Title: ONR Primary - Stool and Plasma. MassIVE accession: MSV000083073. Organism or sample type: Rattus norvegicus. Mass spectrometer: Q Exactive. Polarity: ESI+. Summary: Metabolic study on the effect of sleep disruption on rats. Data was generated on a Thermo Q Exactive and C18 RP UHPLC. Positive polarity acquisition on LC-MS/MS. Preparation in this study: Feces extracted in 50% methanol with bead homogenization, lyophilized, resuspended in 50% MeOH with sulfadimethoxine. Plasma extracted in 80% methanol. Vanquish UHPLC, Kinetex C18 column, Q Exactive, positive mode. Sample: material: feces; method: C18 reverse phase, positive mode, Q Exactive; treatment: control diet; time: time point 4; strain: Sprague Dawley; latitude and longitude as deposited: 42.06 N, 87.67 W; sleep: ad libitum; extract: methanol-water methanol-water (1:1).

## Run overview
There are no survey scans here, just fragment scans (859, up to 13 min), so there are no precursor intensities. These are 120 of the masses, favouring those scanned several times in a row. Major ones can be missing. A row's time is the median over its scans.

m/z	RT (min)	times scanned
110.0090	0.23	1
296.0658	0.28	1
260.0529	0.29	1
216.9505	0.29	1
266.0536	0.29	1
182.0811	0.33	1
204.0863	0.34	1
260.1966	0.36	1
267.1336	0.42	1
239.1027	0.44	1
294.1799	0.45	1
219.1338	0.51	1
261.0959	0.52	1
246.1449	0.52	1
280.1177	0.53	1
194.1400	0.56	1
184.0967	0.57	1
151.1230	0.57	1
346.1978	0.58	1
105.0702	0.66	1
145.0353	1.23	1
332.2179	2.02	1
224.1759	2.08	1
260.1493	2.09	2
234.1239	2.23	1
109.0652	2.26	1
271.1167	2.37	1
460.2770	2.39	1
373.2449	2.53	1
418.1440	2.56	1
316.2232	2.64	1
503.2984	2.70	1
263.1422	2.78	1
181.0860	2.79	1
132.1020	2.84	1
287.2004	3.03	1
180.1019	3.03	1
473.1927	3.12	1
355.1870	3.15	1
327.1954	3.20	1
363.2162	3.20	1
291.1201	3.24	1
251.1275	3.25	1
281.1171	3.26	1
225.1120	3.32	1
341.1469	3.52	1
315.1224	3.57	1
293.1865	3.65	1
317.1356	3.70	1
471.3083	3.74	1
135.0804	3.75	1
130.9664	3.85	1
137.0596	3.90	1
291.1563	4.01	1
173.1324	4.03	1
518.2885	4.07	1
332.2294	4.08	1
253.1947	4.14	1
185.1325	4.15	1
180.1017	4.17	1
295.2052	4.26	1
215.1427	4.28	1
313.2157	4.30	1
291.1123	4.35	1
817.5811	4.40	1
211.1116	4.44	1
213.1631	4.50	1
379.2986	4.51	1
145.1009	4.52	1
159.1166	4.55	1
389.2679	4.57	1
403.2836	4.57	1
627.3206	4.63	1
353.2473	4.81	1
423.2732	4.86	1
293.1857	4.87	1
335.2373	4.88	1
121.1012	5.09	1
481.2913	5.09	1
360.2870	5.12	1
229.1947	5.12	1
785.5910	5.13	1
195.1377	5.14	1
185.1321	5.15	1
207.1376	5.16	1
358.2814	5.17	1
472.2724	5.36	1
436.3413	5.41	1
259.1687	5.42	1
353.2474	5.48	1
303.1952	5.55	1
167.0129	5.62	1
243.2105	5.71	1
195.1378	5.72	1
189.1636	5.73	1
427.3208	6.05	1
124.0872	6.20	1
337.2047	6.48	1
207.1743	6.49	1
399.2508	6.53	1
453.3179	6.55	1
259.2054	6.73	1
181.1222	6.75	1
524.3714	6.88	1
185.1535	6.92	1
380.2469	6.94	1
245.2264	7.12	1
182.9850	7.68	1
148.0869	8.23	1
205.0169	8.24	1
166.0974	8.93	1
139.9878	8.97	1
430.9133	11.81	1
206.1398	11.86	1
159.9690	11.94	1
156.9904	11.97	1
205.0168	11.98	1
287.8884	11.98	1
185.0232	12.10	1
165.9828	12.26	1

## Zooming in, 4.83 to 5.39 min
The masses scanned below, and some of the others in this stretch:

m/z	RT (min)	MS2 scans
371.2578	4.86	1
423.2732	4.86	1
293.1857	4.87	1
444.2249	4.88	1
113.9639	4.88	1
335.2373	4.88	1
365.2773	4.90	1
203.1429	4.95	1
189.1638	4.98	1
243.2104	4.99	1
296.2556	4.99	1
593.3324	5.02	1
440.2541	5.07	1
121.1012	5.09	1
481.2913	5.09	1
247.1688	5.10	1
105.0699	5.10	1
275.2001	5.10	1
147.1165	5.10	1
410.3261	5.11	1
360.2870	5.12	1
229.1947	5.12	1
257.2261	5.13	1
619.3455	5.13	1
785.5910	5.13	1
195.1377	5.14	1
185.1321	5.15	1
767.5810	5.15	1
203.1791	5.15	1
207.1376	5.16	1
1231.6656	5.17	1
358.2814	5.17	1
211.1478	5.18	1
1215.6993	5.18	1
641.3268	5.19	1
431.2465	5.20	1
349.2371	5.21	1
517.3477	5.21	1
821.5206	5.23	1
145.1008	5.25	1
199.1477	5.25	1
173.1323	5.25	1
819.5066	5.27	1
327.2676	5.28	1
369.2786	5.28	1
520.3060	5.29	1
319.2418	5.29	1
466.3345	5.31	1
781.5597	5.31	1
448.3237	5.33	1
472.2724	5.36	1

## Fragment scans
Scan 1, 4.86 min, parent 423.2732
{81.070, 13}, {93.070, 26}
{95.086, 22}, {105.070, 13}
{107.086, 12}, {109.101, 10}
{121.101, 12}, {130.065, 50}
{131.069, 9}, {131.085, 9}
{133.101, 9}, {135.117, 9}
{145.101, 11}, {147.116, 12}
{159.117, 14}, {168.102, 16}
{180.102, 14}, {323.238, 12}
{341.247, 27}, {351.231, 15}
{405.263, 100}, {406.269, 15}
Ion C24H39O6+, likely [M+H]+ of C24H38O6; structure open. This scan alone may not settle the call. (p = 0.87).
Peaks: 405.263 C24H37O5+ (loss of H2O) | 351.231 C24H31O2+ | 341.247 C23H33O2+ | 323.238 C23H31O+ | 159.117 C12H15+ | 147.116 C11H15+ | 145.101 C11H13+ | 135.117 C10H15+ | 133.101 C10H13+ | 131.085 C10H11+ | 121.101 C9H13+ | 109.101 C8H13+ | 107.086 C8H11+ | 105.070 C8H9+ | 95.086 C7H11+ | 93.070 C7H9+ | 81.070 C6H9+

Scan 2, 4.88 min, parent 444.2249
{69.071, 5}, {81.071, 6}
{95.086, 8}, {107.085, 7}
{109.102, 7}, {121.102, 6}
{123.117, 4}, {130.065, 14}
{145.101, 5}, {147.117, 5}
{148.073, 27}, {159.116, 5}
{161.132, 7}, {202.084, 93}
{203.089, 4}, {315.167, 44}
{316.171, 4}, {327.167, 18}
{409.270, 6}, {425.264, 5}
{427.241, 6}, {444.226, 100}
Ion formula probably C25H31N3NaO3+. This scan alone may not settle the call. (p = 0.86).
Peaks: 444.226 C25H31N3NaO3+ (precursor) | 202.084 C10H13NNaO2+ | 161.132 C12H17+ | 159.116 C12H15+ | 148.073 C7H11NNaO+ | 147.117 C11H15+ | 145.101 C11H13+ | 130.065 C9H8N+ | 123.117 C9H15+ | 121.102 C9H13+ | 109.102 C8H13+ | 107.085 C8H11+ | 95.086 C7H11+ | 81.071 C6H9+ | 69.071 C5H9+

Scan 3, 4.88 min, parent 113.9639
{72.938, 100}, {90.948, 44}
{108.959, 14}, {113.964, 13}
Probably not a sample metabolite as such: iron adduct ion, FeC2H4NO+. (p = 0.97)

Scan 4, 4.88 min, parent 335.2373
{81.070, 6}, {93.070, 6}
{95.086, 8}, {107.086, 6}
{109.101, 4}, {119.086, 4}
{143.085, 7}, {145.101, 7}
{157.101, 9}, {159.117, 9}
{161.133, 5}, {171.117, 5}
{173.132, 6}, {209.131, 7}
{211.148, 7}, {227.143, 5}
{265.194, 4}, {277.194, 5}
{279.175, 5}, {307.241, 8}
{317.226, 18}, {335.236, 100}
The ion is C24H31O+. May be an in-source fragment. (p = 0.99).
Peaks: 335.236 C24H31O+ (precursor) | 279.175 C20H23O+ (loss of C4H8) | 227.143 C16H19O+ (loss of C8H12) | 211.148 C16H19+ (loss of C8H12O) | 173.132 C13H17+ (loss of C11H14O) | 171.117 C13H15+ (loss of C11H16O) | 161.133 C12H17+ (loss of C12H14O) | 159.117 C12H15+ (loss of C12H16O) | 157.101 C12H13+ (loss of C12H18O) | 145.101 C11H13+ (loss of C13H18O) | 143.085 C11H11+ (loss of C13H20O) | 119.086 C9H11+ | 109.101 C8H13+ | 107.086 C8H11+ | 95.086 C7H11+ | 93.070 C7H9+ | 81.070 C6H9+

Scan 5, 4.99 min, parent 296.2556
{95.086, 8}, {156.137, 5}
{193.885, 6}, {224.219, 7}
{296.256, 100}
The ion is C16H35NNaO2+. Another ion of the same compound would help confirm this.

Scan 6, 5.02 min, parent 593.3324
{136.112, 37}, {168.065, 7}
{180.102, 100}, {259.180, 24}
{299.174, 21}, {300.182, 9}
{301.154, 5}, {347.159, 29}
Tentatively Urobilinogen, CCC1=C(C)C(Cc2[nH]c(Cc3[nH]c(CC4NC(=O)C(C)=C4CC)c(C)c3CCC(=O)O)c(CCC(=O)O)c2C)NC1=O (C33H44N4O6, [M+H]+). (p = 0.61). Likely class: Tetrapyrroles and derivatives.
Peaks: 299.174 C15H25NO5+• | 180.102 C10H14NO2+ | 168.065 C8H10NO3+ | 136.112 C9H14N+
Candidates for C33H44N4O6 [M+H]+, with the chance of each: Urobilinogen, CCC1=C(C)C(Cc2[nH]c(Cc3[nH]c(CC4NC(=O)C(C)=C4CC)c(C)c3CCC(=O)O)c(CCC(=O)O)c2C)NC1=O (61%) | CCC1=C(C)C(Cc2[nH]c(Cc3[nH]c(CC4NC(=O)C(CC)=C4C)c(C)c3CCC(=O)O)c(CCC(=O)O)c2C)NC1=O (8%) | other (31%)

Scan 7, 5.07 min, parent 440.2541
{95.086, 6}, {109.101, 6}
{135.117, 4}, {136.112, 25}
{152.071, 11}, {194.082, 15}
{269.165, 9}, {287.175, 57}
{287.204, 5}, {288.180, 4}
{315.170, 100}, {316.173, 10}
Ion formula probably C25H34N3O4+. Another ion of the same compound would help confirm this. (p = 0.68).
Peaks: 315.170 C18H23N2O3+ (loss of C7H11NO) | 287.175 C17H23N2O2+ (loss of C8H11NO2) | 269.165 C17H21N2O+ (loss of C8H13NO3) | 194.082 C10H12NO3+ | 152.071 C8H10NO2+ | 136.112 C9H14N+ | 135.117 C10H15+ | 109.101 C8H13+ | 95.086 C7H11+

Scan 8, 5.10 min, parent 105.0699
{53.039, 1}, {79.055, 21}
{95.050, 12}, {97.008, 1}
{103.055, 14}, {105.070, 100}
The ion is C8H9+.

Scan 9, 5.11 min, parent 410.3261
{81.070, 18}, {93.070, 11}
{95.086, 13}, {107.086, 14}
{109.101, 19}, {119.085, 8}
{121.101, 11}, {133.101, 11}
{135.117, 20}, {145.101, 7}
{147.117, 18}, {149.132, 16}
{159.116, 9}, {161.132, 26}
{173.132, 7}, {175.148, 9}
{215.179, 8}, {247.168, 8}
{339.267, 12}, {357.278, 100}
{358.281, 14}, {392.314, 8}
Likely Deoxycholic acid, CC(CCC(=O)O)C1CCC2C3CCC4CC(O)CCC4(C)C3CC(O)C12C or a close isomer (C24H40O4, [M+NH4]+). (p = 0.82).
Peaks: 357.278 C24H37O2+ (loss of 2 H2O + NH3) | 215.179 C16H23+ | 175.148 C13H19+ | 161.132 C12H17+ | 149.132 C11H17+ | 147.117 C11H15+ | 145.101 C11H13+ | 135.117 C10H15+ | 133.101 C10H13+ | 121.101 C9H13+ | 119.085 C9H11+ | 109.101 C8H13+ | 107.086 C8H11+ | 95.086 C7H11+ | 93.070 C7H9+ | 81.070 C6H9+
Candidates for C24H40O4 [M+NH4]+, with the chance of each: Deoxycholic acid, CC(CCC(=O)O)C1CCC2C3CCC4CC(O)CCC4(C)C3CC(O)C12C (25%) | Hyodeoxycholic acid, CC(CCC(=O)O)C1CCC2C3CC(O)C4CC(O)CCC4(C)C3CCC12C (8%) | ChenoDeoxyCholic acid, CC(CCC(=O)O)C1CCC2C3C(O)CC4CC(O)CCC4(C)C3CCC12C (8%) | CC(CCC(=O)O)C1CCC2C3CCC4CC(O)CCC4(C)C3C(O)CC12C (4%) | 11beta,12beta-Dihydroxy-5beta-cholan-24-oic Acid, CC(CCC(=O)O)C1CCC2C3CCC4CCCCC4(C)C3C(O)C(O)C12C (4%) | other (51%)

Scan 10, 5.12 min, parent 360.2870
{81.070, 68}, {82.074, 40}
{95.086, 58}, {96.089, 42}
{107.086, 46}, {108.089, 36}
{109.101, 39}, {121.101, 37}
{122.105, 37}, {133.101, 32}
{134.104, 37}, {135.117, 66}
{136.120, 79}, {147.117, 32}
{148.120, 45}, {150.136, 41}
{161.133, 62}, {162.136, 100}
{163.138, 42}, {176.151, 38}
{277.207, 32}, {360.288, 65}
Small ions: 147.117 C11H15+, 135.117 C10H15+, 133.101 C10H13+, 121.101 C9H13+, 109.101 C8H13+, 107.086 C8H11+, 95.086 C7H11+, 81.070 C6H9+.

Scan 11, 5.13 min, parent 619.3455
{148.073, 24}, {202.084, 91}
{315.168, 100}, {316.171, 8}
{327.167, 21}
Likely Stercobilinogen, CCC1C(=O)NC(Cc2[nH]c(Cc3[nH]c(CC4NC(=O)C(C)C4CC)c(C)c3CCC(=O)O)c(CCC(=O)O)c2C)C1C (C33H48N4O6, [M+Na]+). (p = 0.77).
Peaks: 202.084 C10H13NNaO2+ | 148.073 C7H11NNaO+
Candidates for C33H48N4O6 [M+Na]+, with the chance of each: Stercobilinogen, CCC1C(=O)NC(Cc2[nH]c(Cc3[nH]c(CC4NC(=O)C(C)C4CC)c(C)c3CCC(=O)O)c(CCC(=O)O)c2C)C1C (77%) | other (23%)

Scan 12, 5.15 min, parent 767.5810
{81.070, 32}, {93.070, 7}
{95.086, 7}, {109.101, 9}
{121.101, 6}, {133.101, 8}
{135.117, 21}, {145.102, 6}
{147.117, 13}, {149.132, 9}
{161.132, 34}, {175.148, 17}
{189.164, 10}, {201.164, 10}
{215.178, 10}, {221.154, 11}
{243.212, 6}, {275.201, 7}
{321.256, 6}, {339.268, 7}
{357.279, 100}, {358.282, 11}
[M+H]+ of C48H78O7; a weak lead is CC(CCC(=O)OC1CCC2(C)C(CCC3C2CC(O)C2(C)C(C(C)CCC(=O)O)CCC32)C1)C1CCC2C3CCC4CC(O)CCC4(C)C3CC(O)C12C or something close to it. (p = 0.51). Likely class: Steroids and steroid derivatives.
Peaks: 357.279 C24H37O2+ | 339.268 C24H35O+ | 275.201 C18H27O2+ | 243.212 C18H27+ | 221.154 C14H21O2+ | 201.164 C15H21+ | 189.164 C14H21+ | 175.148 C13H19+ | 161.132 C12H17+ | 149.132 C11H17+ | 147.117 C11H15+ | 145.102 C11H13+ | 135.117 C10H15+ | 133.101 C10H13+ | 121.101 C9H13+ | 109.101 C8H13+ | 95.086 C7H11+ | 93.070 C7H9+ | 81.070 C6H9+

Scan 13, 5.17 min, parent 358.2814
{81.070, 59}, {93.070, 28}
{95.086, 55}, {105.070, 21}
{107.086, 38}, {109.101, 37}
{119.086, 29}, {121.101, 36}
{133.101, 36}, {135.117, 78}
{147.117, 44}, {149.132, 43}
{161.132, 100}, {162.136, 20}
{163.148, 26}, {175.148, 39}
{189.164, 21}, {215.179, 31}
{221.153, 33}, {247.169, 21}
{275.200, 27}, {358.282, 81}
Small ions: 163.148 C12H19+, 161.132 C12H17+, 149.132 C11H17+, 147.117 C11H15+, 135.117 C10H15+, 133.101 C10H13+, 121.101 C9H13+, 119.086 C9H11+, 109.101 C8H13+, 107.086 C8H11+, 105.070 C8H9+, 95.086 C7H11+, 93.070 C7H9+, 81.070 C6H9+.

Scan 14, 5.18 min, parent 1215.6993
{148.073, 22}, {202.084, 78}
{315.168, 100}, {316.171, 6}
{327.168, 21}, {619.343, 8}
Comes out with scan 11, and the two masses fit one molecule, C33H48N4O6, as [M+Na]+ there and [2M+Na]+ here. The ion is then C66H96N8NaO12+.
Peaks: 148.073 C7H11NNaO+

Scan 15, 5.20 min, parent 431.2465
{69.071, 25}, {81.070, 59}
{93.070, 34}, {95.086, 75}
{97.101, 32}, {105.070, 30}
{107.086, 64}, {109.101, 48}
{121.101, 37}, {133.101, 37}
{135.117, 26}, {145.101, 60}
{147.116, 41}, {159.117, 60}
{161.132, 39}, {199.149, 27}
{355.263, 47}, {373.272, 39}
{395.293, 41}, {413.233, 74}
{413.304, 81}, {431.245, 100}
Small ions: 161.132 C12H17+, 159.117 C12H15+, 145.101 C11H13+, 135.117 C10H15+, 133.101 C10H13+, 121.101 C9H13+, 109.101 C8H13+, 107.086 C8H11+, 105.070 C8H9+, 97.101 C7H13+, 95.086 C7H11+, 93.070 C7H9+, 81.070 C6H9+.

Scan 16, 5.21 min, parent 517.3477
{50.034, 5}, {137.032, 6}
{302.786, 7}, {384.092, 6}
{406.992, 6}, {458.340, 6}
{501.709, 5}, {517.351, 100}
Ion formula probably C29H50NaO6+. This scan alone may not settle the call.

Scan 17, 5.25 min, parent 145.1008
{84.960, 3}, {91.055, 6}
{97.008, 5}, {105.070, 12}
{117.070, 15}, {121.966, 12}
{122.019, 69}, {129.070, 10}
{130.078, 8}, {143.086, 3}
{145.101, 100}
The ion is C11H13+.

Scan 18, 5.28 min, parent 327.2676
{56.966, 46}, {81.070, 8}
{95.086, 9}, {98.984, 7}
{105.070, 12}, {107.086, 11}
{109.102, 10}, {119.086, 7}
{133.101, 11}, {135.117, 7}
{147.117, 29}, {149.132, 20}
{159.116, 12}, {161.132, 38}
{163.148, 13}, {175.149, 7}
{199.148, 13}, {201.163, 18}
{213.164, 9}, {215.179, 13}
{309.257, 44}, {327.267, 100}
The ion is C23H35O+. (p = 1.00). Likely class: Steroids and steroid derivatives.
Peaks: 327.267 C23H35O+ (precursor) | 309.257 C23H33+ (loss of H2O) | 215.179 C16H23+ (loss of C7H12O) | 213.164 C16H21+ (loss of C7H14O) | 201.163 C15H21+ (loss of C8H14O) | 199.148 C15H19+ (loss of C8H16O) | 175.149 C13H19+ (loss of C10H16O) | 163.148 C12H19+ (loss of C11H16O) | 161.132 C12H17+ (loss of C11H18O) | 159.116 C12H15+ (loss of C11H20O) | 149.132 C11H17+ (loss of C12H18O) | 147.117 C11H15+ (loss of C12H20O) | 135.117 C10H15+ (loss of C13H20O) | 133.101 C10H13+ (loss of C13H22O) | 119.086 C9H11+ | 109.102 C8H13+ | 107.086 C8H11+ | 105.070 C8H9+ | 95.086 C7H11+ | 81.070 C6H9+
Candidates for C23H34O [M+H]+, with the chance of each: C=C1C=CCC23CCC4C(CCC5CC(O)CCC54C)C2CCC13 (7%) | C#CC(C)C1CCC2C3CC=C4CC(O)CCC4(C)C3CCC12C (6%) | CC1CC(O)CC2CCC3=C4CCC5CCCCC5C4=CCC3C12 (3%) | other (84%)

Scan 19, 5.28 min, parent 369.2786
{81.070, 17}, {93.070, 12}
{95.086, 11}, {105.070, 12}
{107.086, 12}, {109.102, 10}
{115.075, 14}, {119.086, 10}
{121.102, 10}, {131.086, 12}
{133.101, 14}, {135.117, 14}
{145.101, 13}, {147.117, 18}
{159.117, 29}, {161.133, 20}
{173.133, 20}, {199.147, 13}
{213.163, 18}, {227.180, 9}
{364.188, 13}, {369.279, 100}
Ion C25H37O2+, likely [M+H-2H2O]+ of C25H40O4; structure open. (p = 0.86). Likely class: Steroids and steroid derivatives.
Peaks: 369.279 C25H37O2+ (precursor) | 227.180 C17H23+ (loss of C8H14O2) | 213.163 C16H21+ (loss of C9H16O2) | 173.133 C13H17+ (loss of C12H20O2) | 161.133 C12H17+ | 159.117 C12H15+ | 147.117 C11H15+ | 145.101 C11H13+ | 135.117 C10H15+ | 133.101 C10H13+ | 131.086 C10H11+ | 121.102 C9H13+ | 119.086 C9H11+ | 115.075 C6H11O2+ | 109.102 C8H13+ | 107.086 C8H11+ | 105.070 C8H9+ | 95.086 C7H11+ | 93.070 C7H9+ | 81.070 C6H9+

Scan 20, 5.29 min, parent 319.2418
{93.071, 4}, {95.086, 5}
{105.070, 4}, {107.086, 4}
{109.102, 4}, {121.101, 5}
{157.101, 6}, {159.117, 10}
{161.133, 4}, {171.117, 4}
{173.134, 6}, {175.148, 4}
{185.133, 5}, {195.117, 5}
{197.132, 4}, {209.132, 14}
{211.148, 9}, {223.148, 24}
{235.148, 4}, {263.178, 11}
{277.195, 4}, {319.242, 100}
Ion formula probably C24H31+. (p = 0.77).
Peaks: 319.242 C24H31+ (precursor) | 277.195 C21H25+ (loss of C3H6) | 235.148 C18H19+ (loss of C6H12) | 223.148 C17H19+ (loss of C7H12) | 211.148 C16H19+ (loss of C8H12) | 209.132 C16H17+ (loss of C8H14) | 197.132 C15H17+ (loss of C9H14) | 195.117 C15H15+ (loss of C9H16) | 185.133 C14H17+ (loss of C10H14) | 175.148 C13H19+ (loss of C11H12) | 173.134 C13H17+ (loss of C11H14) | 171.117 C13H15+ (loss of C11H16) | 161.133 C12H17+ (loss of C12H14) | 159.117 C12H15+ (loss of C12H16) | 157.101 C12H13+ (loss of C12H18) | 121.101 C9H13+ (loss of C15H18) | 109.102 C8H13+ | 107.086 C8H11+ | 105.070 C8H9+ | 95.086 C7H11+ | 93.071 C7H9+

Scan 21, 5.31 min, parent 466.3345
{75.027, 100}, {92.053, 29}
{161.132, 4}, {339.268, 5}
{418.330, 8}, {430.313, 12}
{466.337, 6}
[M+H]+ of C27H47NO3S; a weak lead is CSCCNC(=O)CCC(C)C1CCC2C3CCC4CC(O)CCC4(C)C3CC(O)C12C or something close to it. (p = 0.52). Likely class: Steroids and steroid derivatives.
Peaks: 466.337 C27H48NO3S+ (precursor) | 430.313 C27H44NOS+ (loss of 2 H2O) | 339.268 C24H35O+ | 161.132 C12H17+ | 92.053 C3H10NS+ | 75.027 C3H7S+
Candidates for C27H47NO3S [M+H]+, with the chance of each: CSCCNC(=O)CCC(C)C1CCC2C3CCC4CC(O)CCC4(C)C3CC(O)C12C (32%) | CSCCNC(=O)CCC(C)C1CCC2C3C(O)CC4CC(O)CCC4(C)C3CCC12C (19%) | other (49%)

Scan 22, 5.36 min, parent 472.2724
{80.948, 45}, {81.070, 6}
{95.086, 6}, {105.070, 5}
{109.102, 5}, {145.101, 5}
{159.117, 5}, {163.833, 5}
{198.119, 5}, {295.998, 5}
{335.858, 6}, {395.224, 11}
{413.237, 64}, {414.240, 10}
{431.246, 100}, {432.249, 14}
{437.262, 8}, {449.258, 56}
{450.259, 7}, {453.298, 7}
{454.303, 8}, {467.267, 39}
Small ions: 159.117 C12H15+, 95.086 C7H11+, 81.070 C6H9+.

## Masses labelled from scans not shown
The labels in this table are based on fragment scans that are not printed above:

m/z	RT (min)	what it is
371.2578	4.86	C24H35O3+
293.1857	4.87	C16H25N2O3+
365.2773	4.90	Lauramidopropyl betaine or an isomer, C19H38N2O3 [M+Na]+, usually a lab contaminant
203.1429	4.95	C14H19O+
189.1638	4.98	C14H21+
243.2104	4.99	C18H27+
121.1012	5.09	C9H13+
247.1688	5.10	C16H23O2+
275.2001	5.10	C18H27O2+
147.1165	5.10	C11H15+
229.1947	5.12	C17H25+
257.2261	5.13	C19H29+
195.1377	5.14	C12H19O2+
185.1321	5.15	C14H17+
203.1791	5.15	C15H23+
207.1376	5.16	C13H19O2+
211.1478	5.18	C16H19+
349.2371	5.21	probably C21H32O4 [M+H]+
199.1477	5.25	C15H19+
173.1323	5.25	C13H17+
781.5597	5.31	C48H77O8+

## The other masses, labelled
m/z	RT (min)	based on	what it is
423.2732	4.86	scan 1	probably C24H38O6 [M+H]+
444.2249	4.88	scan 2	tentatively C25H31N3NaO3+
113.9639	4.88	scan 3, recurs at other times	probably an iron adduct ion (perhaps background, or a peak's tail)
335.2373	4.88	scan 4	C24H31O+
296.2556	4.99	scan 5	probably C16H35NNaO2+
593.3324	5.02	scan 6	tentatively Urobilinogen, C33H44N4O6 [M+H]+
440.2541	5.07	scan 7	tentatively C25H34N3O4+
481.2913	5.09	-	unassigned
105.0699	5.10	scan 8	probably C8H9+
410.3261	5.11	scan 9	likely Deoxycholic acid or an isomer, C24H40O4 [M+NH4]+
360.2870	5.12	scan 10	unassigned
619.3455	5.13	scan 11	likely Stercobilinogen, C33H48N4O6 [M+Na]+
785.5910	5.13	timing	probably [2M+H]+ of the molecule that gives 410.3261 (likely Deoxycholic acid or an isomer)
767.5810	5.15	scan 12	tentatively CC(CCC(=O)OC1CCC2(C)C(CCC3C2CC(O)C2(C)C(C(C)CCC(=O)O)CCC32)C1)C1CCC2C3CCC4CC(O)CCC4(C)C3CC(O)C12C or an isomer, C48H78O7 [M+H]+
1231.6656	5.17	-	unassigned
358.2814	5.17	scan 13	unassigned
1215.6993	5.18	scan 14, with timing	probably [2M+Na]+ of the molecule that gives 619.3455 (likely Stercobilinogen)
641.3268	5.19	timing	probably [M+2Na-H]+ of the molecule that gives 619.3455 (likely Stercobilinogen)
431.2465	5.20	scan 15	unassigned
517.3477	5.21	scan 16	tentatively C29H50NaO6+
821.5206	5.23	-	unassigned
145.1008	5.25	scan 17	probably C11H13+
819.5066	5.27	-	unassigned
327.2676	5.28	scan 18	C23H35O+
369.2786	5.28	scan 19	probably C25H40O4 [M+H-2H2O]+
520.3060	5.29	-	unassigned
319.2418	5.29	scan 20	tentatively C24H31+
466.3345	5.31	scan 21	tentatively CSCCNC(=O)CCC(C)C1CCC2C3CCC4CC(O)CCC4(C)C3CC(O)C12C or an isomer, C27H47NO3S [M+H]+
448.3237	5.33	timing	probably [M+H-H2O]+ of the molecule that gives 466.3345 (C27H47NO3S)
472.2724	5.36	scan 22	unassigned

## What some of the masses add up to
- At 5.11 min, 2 masses probably come from one molecule, likely Deoxycholic acid or an isomer (C24H40O4): 410.3261 [M+NH4]+ and 785.5910 [2M+H]+.
- At 5.13 min, 3 masses probably come from one molecule, likely Stercobilinogen (C33H48N4O6): 619.3455 [M+Na]+, 641.3268 [M+2Na-H]+ and 1215.6993 [2M+Na]+.
- At 5.31 min, 2 masses probably come from one molecule, tentatively CSCCNC(=O)CCC(C)C1CCC2C3CCC4CC(O)CCC4(C)C3CC(O)C12C or an isomer (C27H47NO3S): 466.3345 [M+H]+ and 448.3237 [M+H-H2O]+.